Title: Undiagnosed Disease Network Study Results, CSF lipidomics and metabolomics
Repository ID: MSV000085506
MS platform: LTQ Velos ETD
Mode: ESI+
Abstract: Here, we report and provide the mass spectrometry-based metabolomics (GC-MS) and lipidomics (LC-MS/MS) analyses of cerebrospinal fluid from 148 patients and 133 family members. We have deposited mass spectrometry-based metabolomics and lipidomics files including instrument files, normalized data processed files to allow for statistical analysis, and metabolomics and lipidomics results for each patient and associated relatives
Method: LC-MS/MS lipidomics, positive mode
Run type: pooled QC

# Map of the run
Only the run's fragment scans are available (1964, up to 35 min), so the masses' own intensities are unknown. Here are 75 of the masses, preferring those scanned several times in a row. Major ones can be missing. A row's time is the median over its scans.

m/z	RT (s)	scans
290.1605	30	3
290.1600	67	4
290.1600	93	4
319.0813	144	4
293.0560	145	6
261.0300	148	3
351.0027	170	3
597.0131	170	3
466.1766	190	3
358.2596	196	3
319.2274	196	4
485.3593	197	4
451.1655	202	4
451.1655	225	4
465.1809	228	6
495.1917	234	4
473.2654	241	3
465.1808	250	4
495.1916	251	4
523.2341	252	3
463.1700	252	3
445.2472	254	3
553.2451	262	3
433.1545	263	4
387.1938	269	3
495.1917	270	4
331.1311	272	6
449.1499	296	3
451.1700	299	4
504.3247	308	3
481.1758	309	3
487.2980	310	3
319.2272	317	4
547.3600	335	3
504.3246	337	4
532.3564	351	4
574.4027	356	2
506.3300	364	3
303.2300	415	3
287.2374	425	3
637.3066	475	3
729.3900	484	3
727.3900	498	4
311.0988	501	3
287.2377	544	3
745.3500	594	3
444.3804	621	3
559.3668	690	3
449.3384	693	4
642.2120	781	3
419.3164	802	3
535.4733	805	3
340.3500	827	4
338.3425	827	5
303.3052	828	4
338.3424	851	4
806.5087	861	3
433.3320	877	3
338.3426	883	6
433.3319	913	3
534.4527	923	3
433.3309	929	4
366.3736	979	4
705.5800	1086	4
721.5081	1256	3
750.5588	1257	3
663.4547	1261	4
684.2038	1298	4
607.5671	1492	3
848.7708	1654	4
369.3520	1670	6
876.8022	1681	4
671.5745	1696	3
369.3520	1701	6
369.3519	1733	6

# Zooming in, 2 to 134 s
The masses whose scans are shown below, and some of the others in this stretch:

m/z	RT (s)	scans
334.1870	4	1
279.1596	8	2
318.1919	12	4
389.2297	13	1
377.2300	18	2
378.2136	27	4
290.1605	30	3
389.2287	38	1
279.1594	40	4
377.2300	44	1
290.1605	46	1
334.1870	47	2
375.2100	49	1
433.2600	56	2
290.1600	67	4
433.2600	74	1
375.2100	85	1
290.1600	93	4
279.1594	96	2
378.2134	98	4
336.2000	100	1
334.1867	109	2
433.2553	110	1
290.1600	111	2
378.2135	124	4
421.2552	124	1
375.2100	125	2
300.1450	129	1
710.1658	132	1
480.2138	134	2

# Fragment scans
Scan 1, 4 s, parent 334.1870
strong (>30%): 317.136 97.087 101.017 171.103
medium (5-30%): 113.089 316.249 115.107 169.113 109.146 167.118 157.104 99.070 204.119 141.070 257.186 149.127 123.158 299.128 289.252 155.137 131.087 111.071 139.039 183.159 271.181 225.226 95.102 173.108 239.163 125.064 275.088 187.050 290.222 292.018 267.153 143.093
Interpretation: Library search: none. No confident formula. Small ions: 173.108 C11H13N2+, 167.118 C9H15N2O+, 143.093 C5H11N4O+.

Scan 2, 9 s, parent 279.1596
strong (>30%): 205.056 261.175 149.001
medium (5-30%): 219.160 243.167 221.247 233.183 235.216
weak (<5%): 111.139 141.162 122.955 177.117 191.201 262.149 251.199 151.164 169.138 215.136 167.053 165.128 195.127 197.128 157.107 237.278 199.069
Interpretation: Composition C16H23O4+; not identified further. This scan alone may not settle the call. Much of the strong signal is not assigned to this ion.

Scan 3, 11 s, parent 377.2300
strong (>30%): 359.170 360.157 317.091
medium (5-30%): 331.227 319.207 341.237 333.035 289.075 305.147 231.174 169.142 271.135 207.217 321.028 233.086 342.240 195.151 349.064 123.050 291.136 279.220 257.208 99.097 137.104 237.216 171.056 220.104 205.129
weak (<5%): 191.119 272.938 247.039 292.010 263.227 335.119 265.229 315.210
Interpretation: Best ion formula, uncertain: C20H34NaO5+. This scan alone may not settle the call. Much of the strong signal is not assigned to this ion.

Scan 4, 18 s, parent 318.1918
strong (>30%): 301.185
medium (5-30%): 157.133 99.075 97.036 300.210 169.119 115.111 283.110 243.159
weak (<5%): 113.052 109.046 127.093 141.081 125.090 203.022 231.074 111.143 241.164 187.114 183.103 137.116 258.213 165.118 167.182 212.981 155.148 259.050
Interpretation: Composition C15H28NO6+; not identified further. This scan alone may not settle the call. Much of the strong signal is not assigned to this ion.

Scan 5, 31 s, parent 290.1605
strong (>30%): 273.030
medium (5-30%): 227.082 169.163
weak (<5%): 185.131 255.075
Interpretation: Composition C13H24NO6+; not identified further. This scan alone may not settle the call. Much of the strong signal is not assigned to this ion.

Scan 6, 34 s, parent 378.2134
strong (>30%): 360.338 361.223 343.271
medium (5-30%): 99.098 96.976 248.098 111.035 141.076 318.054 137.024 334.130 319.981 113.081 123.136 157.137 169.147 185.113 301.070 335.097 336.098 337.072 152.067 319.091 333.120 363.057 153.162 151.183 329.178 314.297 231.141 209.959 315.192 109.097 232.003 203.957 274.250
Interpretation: Best ion formula, uncertain: C17H32NO8+. This scan alone may not settle the call.

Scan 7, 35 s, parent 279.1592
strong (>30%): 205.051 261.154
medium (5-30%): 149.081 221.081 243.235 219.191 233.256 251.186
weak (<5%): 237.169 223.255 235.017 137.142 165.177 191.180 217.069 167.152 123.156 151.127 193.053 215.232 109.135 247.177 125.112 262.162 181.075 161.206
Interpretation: Best ion formula, uncertain: C16H23O4+. Much of the strong signal is not assigned to this ion.

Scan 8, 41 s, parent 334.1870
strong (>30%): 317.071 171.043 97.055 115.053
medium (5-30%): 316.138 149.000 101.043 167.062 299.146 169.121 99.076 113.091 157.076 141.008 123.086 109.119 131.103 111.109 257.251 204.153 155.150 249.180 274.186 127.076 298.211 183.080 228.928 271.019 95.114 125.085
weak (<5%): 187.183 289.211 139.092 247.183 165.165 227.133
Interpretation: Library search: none. No confident formula. Small ions: 157.076 C10H9N2+, 127.076 C7H11O2+.

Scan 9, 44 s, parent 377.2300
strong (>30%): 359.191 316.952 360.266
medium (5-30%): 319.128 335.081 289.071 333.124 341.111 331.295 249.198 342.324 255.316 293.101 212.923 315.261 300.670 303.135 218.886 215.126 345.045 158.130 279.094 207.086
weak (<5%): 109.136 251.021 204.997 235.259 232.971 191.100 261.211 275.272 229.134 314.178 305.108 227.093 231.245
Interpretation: Best ion formula, uncertain: C20H34NaO5+. This scan alone may not settle the call. Much of the strong signal is not assigned to this ion.

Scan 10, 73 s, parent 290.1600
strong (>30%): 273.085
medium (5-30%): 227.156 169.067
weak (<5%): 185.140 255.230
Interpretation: Composition C13H24NO6+; not identified further. This scan alone may not settle the call. Much of the strong signal is not assigned to this ion.

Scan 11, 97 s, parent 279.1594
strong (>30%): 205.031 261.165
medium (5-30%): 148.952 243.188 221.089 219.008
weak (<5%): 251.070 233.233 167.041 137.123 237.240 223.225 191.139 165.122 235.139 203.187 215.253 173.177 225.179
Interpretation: Best ion formula, uncertain: C16H23O4+. Much of the strong signal is not assigned to this ion.

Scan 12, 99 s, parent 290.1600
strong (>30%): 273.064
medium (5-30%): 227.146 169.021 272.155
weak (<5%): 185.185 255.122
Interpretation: Composition C13H24NO6+; not identified further. This scan alone may not settle the call. Much of the strong signal is not assigned to this ion.

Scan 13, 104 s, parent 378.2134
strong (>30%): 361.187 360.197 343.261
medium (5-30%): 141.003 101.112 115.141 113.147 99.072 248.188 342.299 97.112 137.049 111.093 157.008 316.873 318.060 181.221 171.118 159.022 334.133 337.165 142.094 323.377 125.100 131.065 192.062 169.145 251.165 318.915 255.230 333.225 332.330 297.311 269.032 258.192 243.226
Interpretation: Best ion formula, uncertain: C18H28N5O4+. This scan alone may not settle the call.

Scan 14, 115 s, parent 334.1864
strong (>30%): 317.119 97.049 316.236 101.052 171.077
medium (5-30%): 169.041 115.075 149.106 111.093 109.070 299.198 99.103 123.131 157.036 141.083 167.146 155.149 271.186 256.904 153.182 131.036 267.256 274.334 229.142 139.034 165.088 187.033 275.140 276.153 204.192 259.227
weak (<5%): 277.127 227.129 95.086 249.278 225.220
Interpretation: Composition C15H28NO7+; not identified further. This scan alone may not settle the call. Much of the strong signal is not assigned to this ion.

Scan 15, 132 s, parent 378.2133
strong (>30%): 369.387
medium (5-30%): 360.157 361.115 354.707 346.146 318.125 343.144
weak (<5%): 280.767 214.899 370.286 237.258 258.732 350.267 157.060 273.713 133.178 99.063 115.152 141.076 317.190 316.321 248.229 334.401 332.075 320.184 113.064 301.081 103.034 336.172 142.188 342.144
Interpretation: Best ion formula, uncertain: C17H32NO8+. This scan alone may not settle the call. Much of the strong signal is not assigned to this ion.

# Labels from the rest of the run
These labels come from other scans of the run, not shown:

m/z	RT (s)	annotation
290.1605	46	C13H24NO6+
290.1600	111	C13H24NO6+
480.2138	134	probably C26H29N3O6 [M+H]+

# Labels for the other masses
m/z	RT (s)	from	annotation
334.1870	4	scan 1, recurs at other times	no label (perhaps background, or a peak's tail)
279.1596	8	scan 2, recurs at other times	probably C16H23O4+ (the spectrum may be mixed) (perhaps background, or a peak's tail)
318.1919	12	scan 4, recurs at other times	probably C15H28NO6+ (the spectrum may be mixed) (perhaps background, or a peak's tail)
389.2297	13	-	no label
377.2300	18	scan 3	tentatively C20H34NaO5+ (the spectrum may be mixed)
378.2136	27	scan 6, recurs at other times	tentatively C17H32NO8+ (perhaps background, or a peak's tail)
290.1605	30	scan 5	probably C13H24NO6+ (the spectrum may be mixed)
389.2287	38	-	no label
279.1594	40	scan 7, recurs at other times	tentatively C16H23O4+ (the spectrum may be mixed) (perhaps background, or a peak's tail)
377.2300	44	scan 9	tentatively C20H34NaO5+ (the spectrum may be mixed)
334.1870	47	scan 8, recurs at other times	no label (perhaps background, or a peak's tail)
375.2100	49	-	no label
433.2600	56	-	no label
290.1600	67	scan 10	probably C13H24NO6+ (the spectrum may be mixed)
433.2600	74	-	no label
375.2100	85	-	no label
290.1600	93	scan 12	probably C13H24NO6+ (the spectrum may be mixed)
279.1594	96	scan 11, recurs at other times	tentatively C16H23O4+ (the spectrum may be mixed) (perhaps background, or a peak's tail)
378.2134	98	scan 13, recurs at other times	tentatively C18H28N5O4+ (perhaps background, or a peak's tail)
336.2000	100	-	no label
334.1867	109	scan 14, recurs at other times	probably C15H28NO7+ (the spectrum may be mixed) (perhaps background, or a peak's tail)
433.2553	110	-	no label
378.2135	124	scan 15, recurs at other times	tentatively C17H32NO8+ (the spectrum may be mixed) (perhaps background, or a peak's tail)
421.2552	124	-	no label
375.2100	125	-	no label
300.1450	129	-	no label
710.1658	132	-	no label